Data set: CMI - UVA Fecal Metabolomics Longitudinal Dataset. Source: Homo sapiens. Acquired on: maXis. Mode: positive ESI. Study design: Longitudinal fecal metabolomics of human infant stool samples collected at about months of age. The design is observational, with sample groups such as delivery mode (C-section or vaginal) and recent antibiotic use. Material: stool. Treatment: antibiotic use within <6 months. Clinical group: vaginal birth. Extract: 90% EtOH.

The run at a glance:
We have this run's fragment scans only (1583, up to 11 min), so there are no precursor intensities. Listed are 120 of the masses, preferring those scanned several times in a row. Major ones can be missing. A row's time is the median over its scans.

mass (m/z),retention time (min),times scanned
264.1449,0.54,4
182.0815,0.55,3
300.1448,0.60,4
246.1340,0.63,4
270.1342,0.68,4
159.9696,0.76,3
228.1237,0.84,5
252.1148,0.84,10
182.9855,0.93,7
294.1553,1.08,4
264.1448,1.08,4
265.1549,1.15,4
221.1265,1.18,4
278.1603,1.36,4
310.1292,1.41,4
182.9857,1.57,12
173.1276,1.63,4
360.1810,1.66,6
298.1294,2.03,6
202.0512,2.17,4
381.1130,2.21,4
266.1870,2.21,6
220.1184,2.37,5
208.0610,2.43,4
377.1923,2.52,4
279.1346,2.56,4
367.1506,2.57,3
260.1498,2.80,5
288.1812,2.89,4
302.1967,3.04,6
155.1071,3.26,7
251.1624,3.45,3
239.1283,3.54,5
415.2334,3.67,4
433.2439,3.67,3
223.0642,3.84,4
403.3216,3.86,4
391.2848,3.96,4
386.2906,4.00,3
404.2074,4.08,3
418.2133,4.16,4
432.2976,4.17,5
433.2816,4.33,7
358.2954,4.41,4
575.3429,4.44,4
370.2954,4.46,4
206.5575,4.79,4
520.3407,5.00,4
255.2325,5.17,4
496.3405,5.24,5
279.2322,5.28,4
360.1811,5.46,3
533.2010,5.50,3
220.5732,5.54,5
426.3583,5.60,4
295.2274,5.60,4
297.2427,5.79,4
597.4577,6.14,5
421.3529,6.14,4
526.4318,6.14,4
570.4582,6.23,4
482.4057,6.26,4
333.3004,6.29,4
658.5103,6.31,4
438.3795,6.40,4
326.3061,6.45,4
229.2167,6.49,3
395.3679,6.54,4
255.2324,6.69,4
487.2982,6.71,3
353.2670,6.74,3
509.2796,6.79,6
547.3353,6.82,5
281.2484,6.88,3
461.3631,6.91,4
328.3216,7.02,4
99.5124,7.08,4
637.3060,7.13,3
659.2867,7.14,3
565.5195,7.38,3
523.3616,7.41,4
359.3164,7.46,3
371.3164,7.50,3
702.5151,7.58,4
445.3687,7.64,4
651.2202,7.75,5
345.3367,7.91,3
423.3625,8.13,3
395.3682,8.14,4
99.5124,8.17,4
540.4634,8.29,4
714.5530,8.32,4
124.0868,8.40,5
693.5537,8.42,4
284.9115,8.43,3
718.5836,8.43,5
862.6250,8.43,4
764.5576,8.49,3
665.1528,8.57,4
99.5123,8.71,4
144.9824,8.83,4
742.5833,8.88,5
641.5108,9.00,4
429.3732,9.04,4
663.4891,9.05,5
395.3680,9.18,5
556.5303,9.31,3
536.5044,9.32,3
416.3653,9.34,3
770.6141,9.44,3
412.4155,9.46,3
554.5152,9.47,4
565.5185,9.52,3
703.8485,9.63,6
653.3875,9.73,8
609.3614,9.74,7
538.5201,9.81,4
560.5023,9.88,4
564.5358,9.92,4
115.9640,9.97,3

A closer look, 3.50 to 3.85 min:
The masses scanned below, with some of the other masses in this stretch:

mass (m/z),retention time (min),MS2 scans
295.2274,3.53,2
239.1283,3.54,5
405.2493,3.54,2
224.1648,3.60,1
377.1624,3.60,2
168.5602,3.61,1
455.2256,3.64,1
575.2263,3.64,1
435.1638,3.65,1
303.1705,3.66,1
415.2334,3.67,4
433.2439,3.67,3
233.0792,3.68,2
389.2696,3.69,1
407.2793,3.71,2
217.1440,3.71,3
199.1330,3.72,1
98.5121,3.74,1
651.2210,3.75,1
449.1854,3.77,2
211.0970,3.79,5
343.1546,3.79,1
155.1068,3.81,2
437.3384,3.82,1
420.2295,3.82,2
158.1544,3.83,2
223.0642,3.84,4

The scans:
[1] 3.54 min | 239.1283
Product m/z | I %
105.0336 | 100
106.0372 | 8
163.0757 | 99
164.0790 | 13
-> C13H19O4+; most likely C13H18O4 as [M+H]+. No structure assigned.
Peaks:
- 105.0336 C7H5O+
- 163.0757 C10H11O2+ loss of C3H8O2

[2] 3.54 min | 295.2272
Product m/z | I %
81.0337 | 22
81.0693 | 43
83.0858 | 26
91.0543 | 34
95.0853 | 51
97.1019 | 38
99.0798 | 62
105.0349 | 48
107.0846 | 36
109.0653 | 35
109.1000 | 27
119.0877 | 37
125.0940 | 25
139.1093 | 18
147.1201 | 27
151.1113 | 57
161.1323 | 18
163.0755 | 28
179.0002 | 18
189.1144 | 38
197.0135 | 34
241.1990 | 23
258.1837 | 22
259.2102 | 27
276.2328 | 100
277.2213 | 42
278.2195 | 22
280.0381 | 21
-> The ion is C18H31O3+.

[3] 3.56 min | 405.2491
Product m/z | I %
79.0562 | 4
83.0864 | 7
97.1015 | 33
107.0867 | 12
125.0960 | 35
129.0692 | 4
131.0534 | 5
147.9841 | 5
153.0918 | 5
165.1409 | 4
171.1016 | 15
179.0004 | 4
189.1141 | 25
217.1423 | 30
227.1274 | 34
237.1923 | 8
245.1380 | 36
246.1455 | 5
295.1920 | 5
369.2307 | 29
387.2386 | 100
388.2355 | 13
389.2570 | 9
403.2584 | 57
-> Tentative composition C20H37O8+.
Peaks:
- 83.0864 C6H11+
- 97.1015 C7H13+
- 125.0960 C8H13O+
- 129.0692 C10H9+
- 153.0918 C9H13O2+
- 171.1016 C9H15O3+
- 227.1274 C12H19O4+
- 245.1380 C12H21O5+
- 387.2386 C20H35O7+ loss of H2O

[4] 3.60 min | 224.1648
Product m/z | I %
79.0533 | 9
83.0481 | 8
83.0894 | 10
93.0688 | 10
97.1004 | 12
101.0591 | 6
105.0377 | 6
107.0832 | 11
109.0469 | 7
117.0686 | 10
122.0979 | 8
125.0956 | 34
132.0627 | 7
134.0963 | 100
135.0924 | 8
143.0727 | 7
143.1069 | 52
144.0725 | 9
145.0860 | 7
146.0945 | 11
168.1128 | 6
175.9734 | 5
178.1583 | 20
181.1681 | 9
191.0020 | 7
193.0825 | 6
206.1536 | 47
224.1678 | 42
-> C13H22NO2+; most likely C13H21NO2 as [M+H]+. No structure assigned.
Peaks:
- 79.0533 C6H7+
- 97.1004 C7H13+
- 101.0591 C5H9O2+
- 125.0956 C8H13O+ loss of C5H9NO
- 134.0963 C9H12N+ loss of C4H10O2
- 143.1069 C8H15O2+ loss of C5H7N
- 178.1583 C12H20N+ loss of CH2O2
- 206.1536 C13H20NO+ loss of H2O

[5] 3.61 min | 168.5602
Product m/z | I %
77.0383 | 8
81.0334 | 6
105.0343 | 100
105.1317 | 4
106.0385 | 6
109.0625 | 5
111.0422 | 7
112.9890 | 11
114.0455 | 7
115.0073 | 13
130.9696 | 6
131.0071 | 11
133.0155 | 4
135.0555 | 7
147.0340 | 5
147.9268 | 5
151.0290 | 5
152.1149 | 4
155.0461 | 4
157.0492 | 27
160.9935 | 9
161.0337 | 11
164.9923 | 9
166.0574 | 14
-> No formula scored well. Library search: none.

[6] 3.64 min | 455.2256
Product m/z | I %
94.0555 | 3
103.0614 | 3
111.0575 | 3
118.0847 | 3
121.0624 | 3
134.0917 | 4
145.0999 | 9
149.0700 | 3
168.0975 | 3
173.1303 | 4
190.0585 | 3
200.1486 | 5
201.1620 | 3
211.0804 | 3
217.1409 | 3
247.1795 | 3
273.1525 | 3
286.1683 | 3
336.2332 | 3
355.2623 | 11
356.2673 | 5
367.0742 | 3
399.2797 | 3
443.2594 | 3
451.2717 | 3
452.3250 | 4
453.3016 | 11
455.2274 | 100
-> Tentative composition C21H36NaO9+. A better scan would help confirm this.

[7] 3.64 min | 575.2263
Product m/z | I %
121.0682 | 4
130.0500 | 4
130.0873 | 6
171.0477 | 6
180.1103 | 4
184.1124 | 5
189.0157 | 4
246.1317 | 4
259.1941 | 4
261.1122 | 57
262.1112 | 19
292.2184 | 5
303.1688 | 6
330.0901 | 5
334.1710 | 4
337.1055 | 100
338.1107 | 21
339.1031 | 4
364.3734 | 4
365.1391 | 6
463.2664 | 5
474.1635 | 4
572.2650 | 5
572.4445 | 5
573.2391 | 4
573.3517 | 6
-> C31H36NaO9+; most likely C31H36O9 as [M+Na]+. No structure assigned. A better scan would help confirm this.
Peaks:
- 189.0157 C8H6NaO4+
- 261.1122 C15H17O4+
- 337.1055 C18H18NaO5+
- 365.1391 C22H21O5+

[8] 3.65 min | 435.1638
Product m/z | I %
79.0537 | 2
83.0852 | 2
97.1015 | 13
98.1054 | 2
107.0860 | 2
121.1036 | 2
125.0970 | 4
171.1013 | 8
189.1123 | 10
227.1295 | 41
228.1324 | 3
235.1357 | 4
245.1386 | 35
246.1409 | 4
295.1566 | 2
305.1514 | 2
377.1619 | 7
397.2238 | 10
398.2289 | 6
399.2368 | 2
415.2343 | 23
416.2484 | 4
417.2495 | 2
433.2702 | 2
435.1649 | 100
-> Small ions: 107.0860 C8H11+, 97.1015 C7H13+, 83.0852 C6H11+. No formula scored well. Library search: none.

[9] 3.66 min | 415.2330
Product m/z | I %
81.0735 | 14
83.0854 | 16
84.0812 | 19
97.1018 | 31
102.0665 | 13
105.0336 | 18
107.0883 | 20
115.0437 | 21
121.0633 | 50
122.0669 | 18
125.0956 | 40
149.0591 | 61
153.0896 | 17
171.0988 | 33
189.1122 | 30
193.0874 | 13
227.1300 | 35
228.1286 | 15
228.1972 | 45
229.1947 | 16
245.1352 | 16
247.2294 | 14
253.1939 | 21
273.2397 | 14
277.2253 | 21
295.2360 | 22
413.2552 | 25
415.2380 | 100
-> Small ions: 102.0665 C3H8N3O+, 97.1018 C7H13+, 84.0812 C5H10N+, 83.0854 C6H11+. Commonly read as 84.0812 (lysine or pipecolate immonium), though other structures fit. No formula scored well. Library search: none.

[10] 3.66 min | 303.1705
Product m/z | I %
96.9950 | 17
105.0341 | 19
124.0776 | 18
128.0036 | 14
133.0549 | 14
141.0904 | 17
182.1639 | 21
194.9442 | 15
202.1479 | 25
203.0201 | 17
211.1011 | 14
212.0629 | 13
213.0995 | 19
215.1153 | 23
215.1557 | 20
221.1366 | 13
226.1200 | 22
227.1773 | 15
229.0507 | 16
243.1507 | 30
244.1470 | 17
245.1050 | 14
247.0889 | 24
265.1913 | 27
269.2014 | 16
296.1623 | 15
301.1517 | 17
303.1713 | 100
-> Tentative composition C17H23N2O3+. A better scan would help confirm this. Some main peaks are unassigned, so the spectrum may be mixed.

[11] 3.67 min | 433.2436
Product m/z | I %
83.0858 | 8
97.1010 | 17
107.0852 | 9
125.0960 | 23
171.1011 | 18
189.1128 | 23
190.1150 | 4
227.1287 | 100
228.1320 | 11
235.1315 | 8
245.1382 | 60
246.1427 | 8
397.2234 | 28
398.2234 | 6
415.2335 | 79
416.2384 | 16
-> Tentative composition C21H37O9+.
Peaks:
- 83.0858 C6H11+
- 97.1010 C7H13+
- 107.0852 C8H11+
- 125.0960 C8H13O+
- 171.1011 C9H15O3+
- 189.1128 C9H17O4+
- 227.1287 C12H19O4+
- 245.1382 C12H21O5+
- 397.2234 C21H33O7+ loss of 2 H2O
- 415.2335 C21H35O8+ loss of H2O

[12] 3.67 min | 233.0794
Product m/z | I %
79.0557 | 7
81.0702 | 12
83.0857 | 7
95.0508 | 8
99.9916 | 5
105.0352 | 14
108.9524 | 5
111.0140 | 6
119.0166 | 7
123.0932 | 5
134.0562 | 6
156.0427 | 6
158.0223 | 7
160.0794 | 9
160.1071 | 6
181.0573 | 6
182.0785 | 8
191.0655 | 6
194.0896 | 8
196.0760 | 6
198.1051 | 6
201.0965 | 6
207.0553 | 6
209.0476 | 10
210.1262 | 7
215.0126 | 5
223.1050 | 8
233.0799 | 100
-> Tentative composition C11H14NaO4+. A better scan would help confirm this.

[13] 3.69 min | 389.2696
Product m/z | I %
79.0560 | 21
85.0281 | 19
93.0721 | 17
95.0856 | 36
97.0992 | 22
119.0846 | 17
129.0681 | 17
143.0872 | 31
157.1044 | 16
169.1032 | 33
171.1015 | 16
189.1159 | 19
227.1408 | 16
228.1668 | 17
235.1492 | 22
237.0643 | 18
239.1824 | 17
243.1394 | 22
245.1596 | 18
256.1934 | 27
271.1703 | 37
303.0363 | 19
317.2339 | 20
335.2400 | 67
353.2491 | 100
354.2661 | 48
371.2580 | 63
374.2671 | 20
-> The ion is C24H37O4+. Some main peaks are unassigned, so the spectrum may be mixed.

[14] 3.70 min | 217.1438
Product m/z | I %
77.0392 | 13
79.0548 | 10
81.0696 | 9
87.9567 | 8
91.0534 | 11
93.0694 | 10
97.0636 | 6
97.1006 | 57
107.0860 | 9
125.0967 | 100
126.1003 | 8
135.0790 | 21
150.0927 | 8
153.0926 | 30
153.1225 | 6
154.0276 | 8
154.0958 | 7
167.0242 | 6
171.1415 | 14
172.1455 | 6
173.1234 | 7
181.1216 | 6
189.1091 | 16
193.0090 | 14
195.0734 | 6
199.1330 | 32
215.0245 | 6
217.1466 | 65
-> Losses from the precursor: H2O to 199.1330. Ranked ion formulas (unconfirmed): C11H21O4+, score 0.94. Top candidate: [M+H]+ of C11H20O4. Under C11H21O4+: assigned product ions: 199.1330 C11H19O3+, 181.1216 C11H17O2+, 125.0967 C8H13O+, 107.0860 C8H11+, 97.1006 C7H13+, 93.0694 C7H9+, 91.0534 C7H7+, 81.0696 C6H9+, 79.0548 C6H7+, 77.0392 C6H5+. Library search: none.

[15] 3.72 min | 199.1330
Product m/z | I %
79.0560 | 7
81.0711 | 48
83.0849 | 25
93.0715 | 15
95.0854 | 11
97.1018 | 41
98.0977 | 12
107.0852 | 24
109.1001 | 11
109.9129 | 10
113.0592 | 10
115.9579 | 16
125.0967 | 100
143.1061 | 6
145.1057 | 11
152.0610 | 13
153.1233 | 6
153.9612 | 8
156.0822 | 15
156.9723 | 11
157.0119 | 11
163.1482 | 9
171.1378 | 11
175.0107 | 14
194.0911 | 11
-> The ion is C11H19O3+.
Peaks:
- 83.0849 C6H11+
- 95.0854 C7H11+
- 97.1018 C7H13+
- 107.0852 C8H11+ loss of C3H8O3
- 113.0592 C6H9O2+ loss of C5H10O
- 125.0967 C8H13O+ loss of C3H6O2
- 143.1061 C8H15O2+ loss of C3H4O
- 171.1378 C10H19O2+ loss of CO

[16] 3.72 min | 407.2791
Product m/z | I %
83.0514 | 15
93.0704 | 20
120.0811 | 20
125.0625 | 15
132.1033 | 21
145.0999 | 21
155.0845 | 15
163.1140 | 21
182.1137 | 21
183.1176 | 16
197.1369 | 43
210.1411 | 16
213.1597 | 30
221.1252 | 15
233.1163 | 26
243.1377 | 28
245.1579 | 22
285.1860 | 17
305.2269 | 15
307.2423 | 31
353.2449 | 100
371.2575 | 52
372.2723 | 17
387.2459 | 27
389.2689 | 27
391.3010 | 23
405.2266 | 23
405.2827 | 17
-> Losses from the precursor: H2O to 389.2689, 2 H2O to 371.2575. Small ions: 120.0811 C8H10N+, 93.0704 C7H9+. Commonly read as 120.0811 (phenylalanine immonium), though other structures fit. No formula scored well. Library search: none.

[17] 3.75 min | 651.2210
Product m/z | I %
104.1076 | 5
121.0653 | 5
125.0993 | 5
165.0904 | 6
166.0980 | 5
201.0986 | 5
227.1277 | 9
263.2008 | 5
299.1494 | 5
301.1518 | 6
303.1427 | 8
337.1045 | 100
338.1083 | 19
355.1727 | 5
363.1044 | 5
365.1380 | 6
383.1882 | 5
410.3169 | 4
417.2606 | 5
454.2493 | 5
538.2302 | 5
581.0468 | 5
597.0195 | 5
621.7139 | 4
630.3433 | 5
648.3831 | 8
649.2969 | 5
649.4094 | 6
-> Tentative composition C36H36NaO10+.
Peaks:
- 121.0653 C8H9O+
- 165.0904 C10H13O2+
- 227.1277 C12H19O4+
- 263.2008 C17H27O2+
- 299.1494 C15H23O6+
- 303.1427 C12H24NaO7+
- 337.1045 C18H18NaO5+
- 363.1044 C16H20NaO8+
- 365.1380 C22H21O5+

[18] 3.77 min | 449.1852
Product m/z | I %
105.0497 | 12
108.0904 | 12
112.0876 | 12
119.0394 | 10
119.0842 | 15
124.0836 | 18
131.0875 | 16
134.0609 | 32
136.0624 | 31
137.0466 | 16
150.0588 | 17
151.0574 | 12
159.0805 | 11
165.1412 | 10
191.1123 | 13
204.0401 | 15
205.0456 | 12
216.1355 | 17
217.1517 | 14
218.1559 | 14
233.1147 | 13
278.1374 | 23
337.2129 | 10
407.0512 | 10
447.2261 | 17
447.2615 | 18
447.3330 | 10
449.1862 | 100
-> Tentative composition C21H29N4O5S+. A better scan would help confirm this.

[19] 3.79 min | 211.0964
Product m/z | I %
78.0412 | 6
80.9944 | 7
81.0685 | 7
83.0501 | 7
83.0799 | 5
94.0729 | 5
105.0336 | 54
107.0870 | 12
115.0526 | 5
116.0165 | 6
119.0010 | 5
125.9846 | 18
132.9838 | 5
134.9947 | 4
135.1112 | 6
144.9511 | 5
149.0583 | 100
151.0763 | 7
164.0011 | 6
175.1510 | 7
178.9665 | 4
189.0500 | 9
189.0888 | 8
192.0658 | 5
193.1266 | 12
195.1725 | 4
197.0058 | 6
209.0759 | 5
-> Tentative composition C11H15O4+.

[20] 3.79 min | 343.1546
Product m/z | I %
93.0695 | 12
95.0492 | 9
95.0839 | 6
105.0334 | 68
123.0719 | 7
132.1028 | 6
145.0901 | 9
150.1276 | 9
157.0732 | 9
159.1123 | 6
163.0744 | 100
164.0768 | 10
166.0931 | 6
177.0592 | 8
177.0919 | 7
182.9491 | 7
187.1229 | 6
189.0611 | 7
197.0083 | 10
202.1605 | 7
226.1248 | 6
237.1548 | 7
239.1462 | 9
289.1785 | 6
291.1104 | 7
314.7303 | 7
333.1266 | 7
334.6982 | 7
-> Tentative composition C20H23O5+.

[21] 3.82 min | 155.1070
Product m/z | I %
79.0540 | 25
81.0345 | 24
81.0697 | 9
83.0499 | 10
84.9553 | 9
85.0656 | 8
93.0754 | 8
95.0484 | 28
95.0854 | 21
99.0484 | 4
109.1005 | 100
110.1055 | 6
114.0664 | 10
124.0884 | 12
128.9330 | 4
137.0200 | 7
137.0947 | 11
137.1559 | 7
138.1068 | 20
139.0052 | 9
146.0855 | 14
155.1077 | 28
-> The ion is C9H15O2+.
Candidates for C9H14O2 [M+H]+, with the chance of each:
- 5-pentyl-3H-furan-2-one, CCCCCC1=CCC(=O)O1: 0.36
- Boschnialactone, CC1CCC2CC(=O)OCC12: 0.07
- 6-methyl-5-propyl-3,4-dihydropyran-2-one, CCCC1=C(C)OC(=O)CC1: 0.04
- (2-Hydroxymethyl-cyclohexyl)-acetic acid lactone, O=C1CC2CCCCC2CO1: 0.03
- something else: 0.50
Peaks:
- 79.0540 C6H7+ loss of C3H8O2
- 81.0345 C5H5O+ loss of C4H10O
- 81.0697 C6H9+ loss of C3H6O2
- 83.0499 C5H7O+ loss of C4H8O
- 85.0656 C5H9O+ loss of C4H6O
- 95.0484 C6H7O+ loss of C3H8O
- 95.0854 C7H11+ loss of C2H4O2
- 109.1005 C8H13+ loss of CH2O2
- 155.1077 C9H15O2+ (precursor)

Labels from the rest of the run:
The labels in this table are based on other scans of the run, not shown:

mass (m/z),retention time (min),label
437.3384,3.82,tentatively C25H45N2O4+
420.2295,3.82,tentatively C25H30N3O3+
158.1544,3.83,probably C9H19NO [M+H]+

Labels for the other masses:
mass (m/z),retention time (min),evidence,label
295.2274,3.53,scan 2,probably C18H31O3+
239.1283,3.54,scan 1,probably C13H18O4 [M+H]+
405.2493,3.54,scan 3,tentatively C20H37O8+
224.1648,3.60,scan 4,probably C13H21NO2 [M+H]+
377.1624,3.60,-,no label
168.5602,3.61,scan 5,no label
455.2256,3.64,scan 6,tentatively C21H36NaO9+
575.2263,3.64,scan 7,probably C31H36O9 [M+Na]+
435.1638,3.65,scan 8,no label
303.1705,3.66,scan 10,tentatively C17H23N2O3+ (the spectrum may be mixed)
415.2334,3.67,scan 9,no label
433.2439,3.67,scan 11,tentatively C21H37O9+
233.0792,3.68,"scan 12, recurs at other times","tentatively C11H14NaO4+ (perhaps background, or a peak's tail)"
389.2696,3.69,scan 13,probably C24H37O4+ (the spectrum may be mixed)
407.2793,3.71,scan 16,no label
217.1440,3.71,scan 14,no label
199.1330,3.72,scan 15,C11H19O3+
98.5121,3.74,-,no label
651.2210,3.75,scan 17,tentatively C36H36NaO10+
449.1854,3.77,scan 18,tentatively C21H29N4O5S+
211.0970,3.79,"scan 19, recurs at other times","tentatively C11H15O4+ (perhaps background, or a peak's tail)"
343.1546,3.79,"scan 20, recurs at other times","tentatively C20H23O5+ (perhaps background, or a peak's tail)"
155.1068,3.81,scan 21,C9H15O2+
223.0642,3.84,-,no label